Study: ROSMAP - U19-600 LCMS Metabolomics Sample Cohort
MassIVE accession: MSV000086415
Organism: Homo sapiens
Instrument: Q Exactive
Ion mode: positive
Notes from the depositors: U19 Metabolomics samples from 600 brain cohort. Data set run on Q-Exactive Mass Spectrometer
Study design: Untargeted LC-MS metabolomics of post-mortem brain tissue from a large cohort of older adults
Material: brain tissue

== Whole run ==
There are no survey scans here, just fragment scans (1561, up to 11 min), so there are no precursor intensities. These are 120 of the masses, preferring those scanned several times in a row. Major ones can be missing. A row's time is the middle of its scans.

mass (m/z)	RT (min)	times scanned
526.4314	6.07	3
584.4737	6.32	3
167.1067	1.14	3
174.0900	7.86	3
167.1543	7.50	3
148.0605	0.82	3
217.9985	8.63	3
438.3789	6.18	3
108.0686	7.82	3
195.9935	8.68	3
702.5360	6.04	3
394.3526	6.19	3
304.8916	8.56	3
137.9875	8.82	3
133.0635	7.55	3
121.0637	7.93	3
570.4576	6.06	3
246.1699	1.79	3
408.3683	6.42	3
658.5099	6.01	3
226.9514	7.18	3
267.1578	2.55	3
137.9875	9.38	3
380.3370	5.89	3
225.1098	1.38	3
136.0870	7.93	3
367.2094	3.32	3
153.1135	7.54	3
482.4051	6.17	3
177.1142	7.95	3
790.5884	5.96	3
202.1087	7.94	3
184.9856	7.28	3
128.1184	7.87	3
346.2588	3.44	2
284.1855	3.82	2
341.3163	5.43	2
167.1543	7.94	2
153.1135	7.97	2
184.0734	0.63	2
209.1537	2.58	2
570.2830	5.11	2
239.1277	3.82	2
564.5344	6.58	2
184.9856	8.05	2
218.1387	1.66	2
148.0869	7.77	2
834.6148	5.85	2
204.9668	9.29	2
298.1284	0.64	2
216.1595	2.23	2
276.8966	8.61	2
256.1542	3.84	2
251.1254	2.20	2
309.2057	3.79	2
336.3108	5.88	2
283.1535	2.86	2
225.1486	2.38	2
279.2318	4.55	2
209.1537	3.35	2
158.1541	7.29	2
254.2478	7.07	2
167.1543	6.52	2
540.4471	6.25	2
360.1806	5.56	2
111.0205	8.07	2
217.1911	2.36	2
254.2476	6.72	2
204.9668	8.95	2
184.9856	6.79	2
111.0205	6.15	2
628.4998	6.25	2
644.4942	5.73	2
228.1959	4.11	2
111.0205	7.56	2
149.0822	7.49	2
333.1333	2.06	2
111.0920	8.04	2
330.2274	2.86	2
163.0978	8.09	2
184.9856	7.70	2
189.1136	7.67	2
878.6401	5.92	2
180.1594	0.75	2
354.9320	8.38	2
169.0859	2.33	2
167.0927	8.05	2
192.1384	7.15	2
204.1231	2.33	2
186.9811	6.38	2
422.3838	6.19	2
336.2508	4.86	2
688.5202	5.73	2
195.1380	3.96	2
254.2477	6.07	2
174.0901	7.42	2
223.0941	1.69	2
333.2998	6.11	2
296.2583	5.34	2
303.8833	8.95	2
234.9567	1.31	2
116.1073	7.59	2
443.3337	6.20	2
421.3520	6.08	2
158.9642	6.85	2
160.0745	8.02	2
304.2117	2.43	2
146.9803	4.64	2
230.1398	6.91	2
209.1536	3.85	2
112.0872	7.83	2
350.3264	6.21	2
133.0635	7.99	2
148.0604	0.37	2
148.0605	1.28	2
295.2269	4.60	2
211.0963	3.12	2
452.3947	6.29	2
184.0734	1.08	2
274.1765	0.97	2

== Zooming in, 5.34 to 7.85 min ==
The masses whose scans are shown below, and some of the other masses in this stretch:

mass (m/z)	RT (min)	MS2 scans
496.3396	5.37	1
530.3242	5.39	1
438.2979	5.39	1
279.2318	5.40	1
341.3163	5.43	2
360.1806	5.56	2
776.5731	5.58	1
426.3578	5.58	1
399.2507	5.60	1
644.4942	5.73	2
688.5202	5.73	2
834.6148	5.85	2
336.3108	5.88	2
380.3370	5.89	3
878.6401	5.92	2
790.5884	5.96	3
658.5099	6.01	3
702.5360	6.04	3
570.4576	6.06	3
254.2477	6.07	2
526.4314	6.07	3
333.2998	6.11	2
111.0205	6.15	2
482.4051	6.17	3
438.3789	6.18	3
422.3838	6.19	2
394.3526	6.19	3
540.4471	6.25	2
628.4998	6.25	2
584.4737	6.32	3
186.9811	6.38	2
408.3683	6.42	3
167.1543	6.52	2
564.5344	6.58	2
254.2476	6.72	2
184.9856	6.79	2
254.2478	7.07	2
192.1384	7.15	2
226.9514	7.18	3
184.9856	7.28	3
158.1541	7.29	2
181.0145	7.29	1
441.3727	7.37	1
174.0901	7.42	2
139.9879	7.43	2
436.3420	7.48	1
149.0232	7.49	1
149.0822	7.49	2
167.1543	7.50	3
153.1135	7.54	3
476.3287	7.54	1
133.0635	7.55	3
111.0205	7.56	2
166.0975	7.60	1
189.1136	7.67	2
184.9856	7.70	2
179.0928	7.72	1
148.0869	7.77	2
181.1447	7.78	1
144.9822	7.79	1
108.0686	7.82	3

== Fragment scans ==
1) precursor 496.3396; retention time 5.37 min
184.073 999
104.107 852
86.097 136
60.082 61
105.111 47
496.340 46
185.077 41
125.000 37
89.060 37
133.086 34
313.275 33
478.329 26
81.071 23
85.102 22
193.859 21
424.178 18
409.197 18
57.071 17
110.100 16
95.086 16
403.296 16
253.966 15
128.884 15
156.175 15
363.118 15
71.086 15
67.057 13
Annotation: LPC 16:0, C24H50NO7P, [M+H]+; lysophosphatidylcholine by its class-specific fragments.
Fragment ions: 496.340 precursor; 184.073 C5H15NO4P+; 104.107 C5H14NO+; 86.097 C5H12N+; 60.082 C3H10N+

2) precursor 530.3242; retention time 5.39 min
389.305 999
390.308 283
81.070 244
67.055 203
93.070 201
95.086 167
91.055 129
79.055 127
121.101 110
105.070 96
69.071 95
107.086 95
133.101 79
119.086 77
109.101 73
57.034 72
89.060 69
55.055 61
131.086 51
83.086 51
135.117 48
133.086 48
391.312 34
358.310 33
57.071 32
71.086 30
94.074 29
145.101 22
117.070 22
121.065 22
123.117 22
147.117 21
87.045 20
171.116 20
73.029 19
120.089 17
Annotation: LPE 22:4, C27H48NO7P, [M+H]+; lysophosphatidylethanolamine by its class-specific fragments. Double-bond position and branching are not determined.
Fragment ions: 389.305 C25H41O3+; 135.117 C10H15+; 133.101 C10H13+; 131.086 C10H11+; 121.101 C9H13+; 119.086 C9H11+; 109.101 C8H13+; 107.086 C8H11+; 105.070 C8H9+; 95.086 C7H11+; 93.070 C7H9+; 91.055 C7H7+; 83.086 C6H11+; 81.070 C6H9+; 79.055 C6H7+; 69.071 C5H9+; 67.055 C5H7+; 57.034 C3H5O+; 55.055 C4H7+

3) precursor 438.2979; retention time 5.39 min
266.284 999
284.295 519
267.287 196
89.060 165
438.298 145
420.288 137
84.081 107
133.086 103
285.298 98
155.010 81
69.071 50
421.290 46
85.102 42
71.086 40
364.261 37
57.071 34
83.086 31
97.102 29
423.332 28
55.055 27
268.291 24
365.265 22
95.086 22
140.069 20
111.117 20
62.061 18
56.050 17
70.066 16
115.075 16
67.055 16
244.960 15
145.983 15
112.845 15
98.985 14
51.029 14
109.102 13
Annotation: Level 3: C21H44NO6P | [M+H]+ | LPE O-16:1 or isomer. (ether lysophosphatidylethanolamine).
Fragment ions: 438.298 precursor; 364.261 C18H39NO4P+; 284.295 C18H38NO+; 266.284 C18H36N+; 155.010 C3H8O5P+; 109.102 C8H13+; 98.985 H4O4P+; 97.102 C7H13+; 95.086 C7H11+; 85.102 C6H13+; 84.081 C5H10N+; 83.086 C6H11+; 70.066 C4H8N+

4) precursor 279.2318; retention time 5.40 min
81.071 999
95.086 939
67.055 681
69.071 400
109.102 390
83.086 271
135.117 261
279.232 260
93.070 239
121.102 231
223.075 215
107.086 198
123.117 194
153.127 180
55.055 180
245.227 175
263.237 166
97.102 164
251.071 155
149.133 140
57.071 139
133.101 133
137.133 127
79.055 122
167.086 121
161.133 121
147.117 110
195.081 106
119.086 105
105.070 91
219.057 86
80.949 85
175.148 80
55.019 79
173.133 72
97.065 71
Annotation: Ion formula C18H31O2+; adduct and structure open. (p = 1.00). Likely class: Fatty Acyls.
Fragment ions: 279.232 precursor; 175.148 C13H19+; 161.133 C12H17+; 153.127 C10H17O+; 149.133 C11H17+; 147.117 C11H15+; 137.133 C10H17+; 135.117 C10H15+; 133.101 C10H13+; 123.117 C9H15+; 121.102 C9H13+; 119.086 C9H11+; 109.102 C8H13+; 107.086 C8H11+; 105.070 C8H9+; 97.102 C7H13+; 97.065 C6H9O+; 95.086 C7H11+; 93.070 C7H9+; 83.086 C6H11+; 81.071 C6H9+; 79.055 C6H7+; 69.071 C5H9+; 67.055 C5H7+; 57.071 C4H9+; 55.055 C4H7+; 55.019 C3H3O+

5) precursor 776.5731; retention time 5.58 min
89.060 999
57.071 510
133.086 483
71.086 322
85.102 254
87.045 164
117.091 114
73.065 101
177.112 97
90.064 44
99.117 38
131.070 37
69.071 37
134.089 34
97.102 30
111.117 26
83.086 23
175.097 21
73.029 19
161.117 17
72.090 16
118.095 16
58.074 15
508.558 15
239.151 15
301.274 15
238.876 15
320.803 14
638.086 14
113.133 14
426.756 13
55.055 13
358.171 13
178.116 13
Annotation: Ion C38H82NO14+, likely [M+NH4]+ of C38H78O14; structure open. (p = 0.93). Likely class: Organooxygen compounds.
Structure candidates for C38H78O14 [M+NH4]+, most likely first: CCCCCCCCCCCCOCCOCCOCCOCCOCCOCCOCCOCCOCCOCCOCCOCCOCCO, p=0.47; something else, p=0.53
Fragment ions: 177.112 C8H17O4+; 133.086 C6H13O3+; 117.091 C6H13O2+; 89.060 C4H9O2+; 87.045 C4H7O2+; 85.102 C6H13+; 73.065 C4H9O+; 71.086 C5H11+; 57.071 C4H9+

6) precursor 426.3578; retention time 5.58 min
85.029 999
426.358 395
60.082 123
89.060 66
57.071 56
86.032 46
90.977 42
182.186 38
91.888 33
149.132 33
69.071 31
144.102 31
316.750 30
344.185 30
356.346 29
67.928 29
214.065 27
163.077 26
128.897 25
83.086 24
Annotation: Ion formula C25H48NO4+; adduct and structure open. (p = 1.00). Likely class: Fatty Acyls.
Fragment ions: 426.358 precursor; 85.029 C4H5O2+; 60.082 C3H10N+; 57.071 C4H9+

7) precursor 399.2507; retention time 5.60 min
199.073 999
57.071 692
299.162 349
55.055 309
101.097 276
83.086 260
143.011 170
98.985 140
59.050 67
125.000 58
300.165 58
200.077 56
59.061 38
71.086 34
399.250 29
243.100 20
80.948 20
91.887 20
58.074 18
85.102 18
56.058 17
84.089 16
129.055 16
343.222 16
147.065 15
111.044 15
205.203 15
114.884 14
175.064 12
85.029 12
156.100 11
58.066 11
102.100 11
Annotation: [M+H]+ of C18H39O7P: Tri(butoxyethyl)phosphate, CCCCOCCOP(=O)(OCCOCCCC)OCCOCCCC. (p = 0.97). Likely class: Organic phosphoric acids and derivatives.
Structure candidates for C18H39O7P [M+H]+, most likely first: Tri(butoxyethyl)phosphate, CCCCOCCOP(=O)(OCCOCCCC)OCCOCCCC, p=0.97; something else, p=0.03
Fragment ions: 399.250 precursor; 299.162 C12H28O6P+; 199.073 C6H16O5P+; 143.011 C2H8O5P+; 125.000 C2H6O4P+; 101.097 C6H13O+; 98.985 H4O4P+; 83.086 C6H11+; 59.050 C3H7O+; 57.071 C4H9+; 55.055 C4H7+

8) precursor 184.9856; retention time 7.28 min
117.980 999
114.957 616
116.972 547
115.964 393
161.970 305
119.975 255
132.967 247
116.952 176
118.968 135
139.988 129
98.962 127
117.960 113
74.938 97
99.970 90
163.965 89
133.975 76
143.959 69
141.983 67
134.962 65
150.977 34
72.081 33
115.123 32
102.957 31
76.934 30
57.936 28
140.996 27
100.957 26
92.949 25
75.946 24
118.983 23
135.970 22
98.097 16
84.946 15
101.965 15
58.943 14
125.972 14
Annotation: Reads as inorganic or metal-containing ion. A better scan would help confirm this. (p = 0.78)

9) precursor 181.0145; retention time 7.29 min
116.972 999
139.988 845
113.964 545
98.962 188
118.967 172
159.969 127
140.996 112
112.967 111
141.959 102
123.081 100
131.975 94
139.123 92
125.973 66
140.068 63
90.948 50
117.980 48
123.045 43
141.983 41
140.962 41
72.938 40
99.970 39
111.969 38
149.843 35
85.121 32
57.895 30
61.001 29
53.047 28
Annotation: Reads as inorganic or metal-containing ion. (p = 0.80)

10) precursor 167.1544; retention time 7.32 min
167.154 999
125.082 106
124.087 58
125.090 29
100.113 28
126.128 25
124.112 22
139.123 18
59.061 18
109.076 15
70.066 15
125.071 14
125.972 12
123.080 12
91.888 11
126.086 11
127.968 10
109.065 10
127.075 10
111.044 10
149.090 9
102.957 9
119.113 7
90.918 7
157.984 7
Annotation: Ion formula probably C10H19N2+. A better scan would help confirm this.

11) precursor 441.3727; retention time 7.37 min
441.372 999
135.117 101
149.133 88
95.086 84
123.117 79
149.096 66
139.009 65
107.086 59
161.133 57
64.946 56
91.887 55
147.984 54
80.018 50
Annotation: Ion formula probably C30H49O2+. (p = 0.87).
Structure candidates for C30H48O2 [M+H]+, most likely first: Betulinaldehyde, C=C(C)C1CCC2(C=O)CCC3(C)C(CCC4C5(C)CCC(O)C(C)(C)C5CCC43C)C12, p=0.13; betulone, C=C(C)C1CCC2(CO)CCC3(C)C(CCC4C5(C)CCC(=O)C(C)(C)C5CCC43C)C12, p=0.06; Resinone, C=C(C)C1CCC2(C)C(O)CC3(C)C(CCC4C5(C)CCC(=O)C(C)(C)C5CCC43C)C12, p=0.04; something else, p=0.77
Fragment ions: 441.372 precursor; 161.133 C12H17+; 149.133 C11H17+; 149.096 C10H13O+; 135.117 C10H15+; 123.117 C9H15+; 107.086 C8H11+; 95.086 C7H11+

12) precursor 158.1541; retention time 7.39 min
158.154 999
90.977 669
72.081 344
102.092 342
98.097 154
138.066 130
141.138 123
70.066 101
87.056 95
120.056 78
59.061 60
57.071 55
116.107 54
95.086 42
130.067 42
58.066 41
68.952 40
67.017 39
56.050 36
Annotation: Ion C9H20NO+, likely [M+H]+ of C9H19NO; structure open.

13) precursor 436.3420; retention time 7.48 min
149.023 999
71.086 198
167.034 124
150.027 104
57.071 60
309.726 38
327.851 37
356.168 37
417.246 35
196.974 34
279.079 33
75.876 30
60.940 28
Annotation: Ion C26H46NO4+, likely [M+NH4]+ of C26H42O4; structure open. (p = 0.91). Likely class: Benzene and substituted derivatives.
Structure candidates for C26H42O4 [M+NH4]+, most likely first: Dinonyl phthalate, CCCCCCCCCOC(=O)c1ccccc1C(=O)OCCCCCCCCC, p=0.11; Octyl decyl phthalate, CCCCCCCCCCOC(=O)c1ccccc1C(=O)OCCCCCCCC, p=0.05; 1-O-heptyl 2-O-undecyl benzene-1,2-dicarboxylate, CCCCCCCCCCCOC(=O)c1ccccc1C(=O)OCCCCCCC, p=0.04; bis(2-ethylheptyl) benzene-1,2-dicarboxylate, CCCCCC(CC)COC(=O)c1ccccc1C(=O)OCC(CC)CCCCC, p=0.03; something else, p=0.77
Fragment ions: 167.034 C8H7O4+; 149.023 C8H5O3+; 71.086 C5H11+; 57.071 C4H9+

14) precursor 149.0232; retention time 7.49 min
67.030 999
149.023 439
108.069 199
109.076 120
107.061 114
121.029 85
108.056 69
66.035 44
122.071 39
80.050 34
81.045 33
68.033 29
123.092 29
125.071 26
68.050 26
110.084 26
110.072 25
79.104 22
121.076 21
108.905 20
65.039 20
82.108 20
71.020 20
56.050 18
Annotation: Ion formula C8H5O3+; adduct and structure open. A better scan would help confirm this. Much of the strong signal is not assigned to this ion.

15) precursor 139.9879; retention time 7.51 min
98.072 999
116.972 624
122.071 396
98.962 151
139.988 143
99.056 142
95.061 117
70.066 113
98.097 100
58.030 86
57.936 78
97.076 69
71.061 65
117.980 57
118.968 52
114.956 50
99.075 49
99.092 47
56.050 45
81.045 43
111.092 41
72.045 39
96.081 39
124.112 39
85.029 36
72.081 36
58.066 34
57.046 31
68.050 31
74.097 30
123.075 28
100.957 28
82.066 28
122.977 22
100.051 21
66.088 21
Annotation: Reads as inorganic or metal-containing ion. A better scan would help confirm this. (p = 0.78)

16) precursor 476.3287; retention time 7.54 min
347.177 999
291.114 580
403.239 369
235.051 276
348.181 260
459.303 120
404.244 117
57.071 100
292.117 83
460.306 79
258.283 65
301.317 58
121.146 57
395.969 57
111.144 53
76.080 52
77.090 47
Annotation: Ion formula probably C28H47NO3P+. A better scan would help confirm this.

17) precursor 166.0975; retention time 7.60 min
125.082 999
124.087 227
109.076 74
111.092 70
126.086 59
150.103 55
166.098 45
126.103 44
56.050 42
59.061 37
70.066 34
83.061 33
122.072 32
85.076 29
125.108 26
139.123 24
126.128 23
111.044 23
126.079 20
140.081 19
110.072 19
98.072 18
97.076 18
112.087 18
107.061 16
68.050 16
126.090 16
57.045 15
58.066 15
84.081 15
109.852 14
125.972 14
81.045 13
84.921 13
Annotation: Ion formula C8H12N3O+; adduct and structure open. A better scan would help confirm this.

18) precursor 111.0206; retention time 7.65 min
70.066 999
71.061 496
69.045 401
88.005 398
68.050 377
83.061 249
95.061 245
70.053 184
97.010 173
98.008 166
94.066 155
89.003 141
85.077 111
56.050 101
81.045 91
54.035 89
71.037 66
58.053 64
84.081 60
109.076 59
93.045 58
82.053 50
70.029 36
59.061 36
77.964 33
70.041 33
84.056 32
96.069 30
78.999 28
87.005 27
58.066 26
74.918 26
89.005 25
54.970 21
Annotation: No annotation.

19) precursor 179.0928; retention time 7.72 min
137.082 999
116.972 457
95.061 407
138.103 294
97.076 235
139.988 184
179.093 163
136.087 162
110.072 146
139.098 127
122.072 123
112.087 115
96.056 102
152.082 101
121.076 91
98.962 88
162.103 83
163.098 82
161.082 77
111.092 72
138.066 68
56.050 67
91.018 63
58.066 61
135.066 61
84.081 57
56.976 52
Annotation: Ion C8H11N4O+, likely [M+H]+ of C8H10N4O; structure open. (p = 0.81).
Fragment ions: 179.093 precursor; 161.082 C8H9N4+; 152.082 C7H10N3O+; 138.066 C6H8N3O+; 137.082 C6H9N4+; 136.087 C7H10N3+; 135.066 C6H7N4+; 122.072 C6H8N3+; 121.076 C7H9N2+; 112.087 C5H10N3+; 111.092 C6H11N2+; 110.072 C5H8N3+; 97.076 C5H9N2+; 96.056 C4H6N3+; 95.061 C5H7N2+; 84.081 C5H10N+; 58.066 C3H8N+; 56.050 C3H6N+

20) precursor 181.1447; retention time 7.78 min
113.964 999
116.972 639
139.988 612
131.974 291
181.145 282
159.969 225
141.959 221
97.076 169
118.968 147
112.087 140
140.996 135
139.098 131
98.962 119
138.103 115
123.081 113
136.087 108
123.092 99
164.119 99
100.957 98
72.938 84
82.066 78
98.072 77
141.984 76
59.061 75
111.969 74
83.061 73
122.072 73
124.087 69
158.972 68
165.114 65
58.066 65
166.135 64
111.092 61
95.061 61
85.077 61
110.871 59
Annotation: Ion formula C9H17N4+; adduct and structure open. This ion alone may not settle the call. Much of the strong signal is not assigned to this ion.

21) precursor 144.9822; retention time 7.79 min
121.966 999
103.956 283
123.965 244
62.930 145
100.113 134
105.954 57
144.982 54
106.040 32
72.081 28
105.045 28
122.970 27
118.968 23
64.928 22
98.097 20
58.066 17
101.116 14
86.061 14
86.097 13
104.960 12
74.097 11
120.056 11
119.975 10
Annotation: Reads as inorganic or metal-containing ion. (p = 0.80)

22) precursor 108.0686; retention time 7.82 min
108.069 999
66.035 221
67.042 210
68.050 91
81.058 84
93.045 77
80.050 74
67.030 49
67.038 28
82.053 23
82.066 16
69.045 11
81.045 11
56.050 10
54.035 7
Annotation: Neutral losses: HCN to 81.058. Fragments with one fitting formula: 93.045 C5H5N2+, 80.050 C5H6N+.

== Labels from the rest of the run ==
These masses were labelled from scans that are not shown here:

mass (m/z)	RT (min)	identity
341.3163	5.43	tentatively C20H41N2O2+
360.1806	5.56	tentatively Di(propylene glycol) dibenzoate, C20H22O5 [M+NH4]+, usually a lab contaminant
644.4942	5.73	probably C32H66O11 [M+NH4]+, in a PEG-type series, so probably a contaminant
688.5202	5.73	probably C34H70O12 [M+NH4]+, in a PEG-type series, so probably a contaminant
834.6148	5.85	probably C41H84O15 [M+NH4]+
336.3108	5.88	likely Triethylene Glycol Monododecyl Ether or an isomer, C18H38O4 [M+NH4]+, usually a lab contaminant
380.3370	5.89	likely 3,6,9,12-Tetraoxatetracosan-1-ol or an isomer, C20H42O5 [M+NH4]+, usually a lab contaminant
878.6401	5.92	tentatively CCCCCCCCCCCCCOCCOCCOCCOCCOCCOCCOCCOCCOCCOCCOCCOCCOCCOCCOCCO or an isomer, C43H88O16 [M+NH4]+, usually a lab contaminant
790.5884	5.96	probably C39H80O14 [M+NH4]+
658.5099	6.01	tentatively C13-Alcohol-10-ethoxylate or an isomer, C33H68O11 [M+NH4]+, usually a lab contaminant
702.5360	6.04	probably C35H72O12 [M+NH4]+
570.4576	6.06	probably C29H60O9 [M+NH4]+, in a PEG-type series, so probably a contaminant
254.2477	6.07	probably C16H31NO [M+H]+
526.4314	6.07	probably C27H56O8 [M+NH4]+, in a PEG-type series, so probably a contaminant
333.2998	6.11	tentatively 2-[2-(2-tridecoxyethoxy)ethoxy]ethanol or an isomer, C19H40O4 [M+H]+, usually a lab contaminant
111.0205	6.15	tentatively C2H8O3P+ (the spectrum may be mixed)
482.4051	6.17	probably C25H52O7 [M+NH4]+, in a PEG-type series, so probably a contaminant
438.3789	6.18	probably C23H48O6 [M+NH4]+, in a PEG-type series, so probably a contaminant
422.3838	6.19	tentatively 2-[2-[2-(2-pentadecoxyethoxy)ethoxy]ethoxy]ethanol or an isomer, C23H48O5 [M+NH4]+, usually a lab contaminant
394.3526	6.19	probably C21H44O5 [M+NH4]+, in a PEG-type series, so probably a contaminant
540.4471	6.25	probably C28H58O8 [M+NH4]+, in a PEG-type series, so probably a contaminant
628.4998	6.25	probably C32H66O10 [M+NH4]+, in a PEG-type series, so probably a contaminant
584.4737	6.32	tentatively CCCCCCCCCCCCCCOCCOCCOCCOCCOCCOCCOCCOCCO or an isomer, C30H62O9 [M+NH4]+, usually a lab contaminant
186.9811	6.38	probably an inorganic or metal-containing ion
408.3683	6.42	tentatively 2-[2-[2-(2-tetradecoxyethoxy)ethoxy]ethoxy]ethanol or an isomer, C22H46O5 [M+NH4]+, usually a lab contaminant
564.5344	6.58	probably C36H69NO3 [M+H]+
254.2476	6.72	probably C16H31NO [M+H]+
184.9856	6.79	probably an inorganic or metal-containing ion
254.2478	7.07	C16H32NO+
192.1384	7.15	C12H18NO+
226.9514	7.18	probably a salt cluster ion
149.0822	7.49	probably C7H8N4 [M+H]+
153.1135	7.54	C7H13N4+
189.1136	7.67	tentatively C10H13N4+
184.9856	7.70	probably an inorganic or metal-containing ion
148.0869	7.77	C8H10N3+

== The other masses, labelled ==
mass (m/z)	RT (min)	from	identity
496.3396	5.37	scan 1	LPC 16:0, C24H50NO7P [M+H]+
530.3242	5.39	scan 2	LPE 22:4, C27H48NO7P [M+H]+
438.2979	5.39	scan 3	tentatively LPE O-16:1 or an isomer, C21H44NO6P [M+H]+
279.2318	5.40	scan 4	C18H31O2+
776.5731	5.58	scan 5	probably C38H78O14 [M+NH4]+, in a PEG-type series, so probably a contaminant
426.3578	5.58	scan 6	C25H48NO4+
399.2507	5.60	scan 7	Tri(butoxyethyl)phosphate, C18H39O7P [M+H]+, usually a lab contaminant
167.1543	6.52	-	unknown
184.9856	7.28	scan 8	probably an inorganic or metal-containing ion
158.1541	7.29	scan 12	probably C9H19NO [M+H]+
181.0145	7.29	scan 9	probably an inorganic or metal-containing ion
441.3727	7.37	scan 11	tentatively C30H49O2+
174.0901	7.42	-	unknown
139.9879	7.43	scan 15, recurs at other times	probably an inorganic or metal-containing ion (perhaps background, or a peak's tail)
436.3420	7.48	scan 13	probably C26H42O4 [M+NH4]+
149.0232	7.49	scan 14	probably C8H5O3+ (the spectrum may be mixed)
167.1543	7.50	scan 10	tentatively C10H19N2+
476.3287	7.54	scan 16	tentatively C28H47NO3P+
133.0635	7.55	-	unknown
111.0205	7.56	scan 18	unknown
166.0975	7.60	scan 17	probably C8H12N3O+
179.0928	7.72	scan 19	probably C8H10N4O [M+H]+
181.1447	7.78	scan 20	probably C9H17N4+ (the spectrum may be mixed)
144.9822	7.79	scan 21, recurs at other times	probably an inorganic or metal-containing ion (perhaps background, or a peak's tail)
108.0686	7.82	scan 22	unknown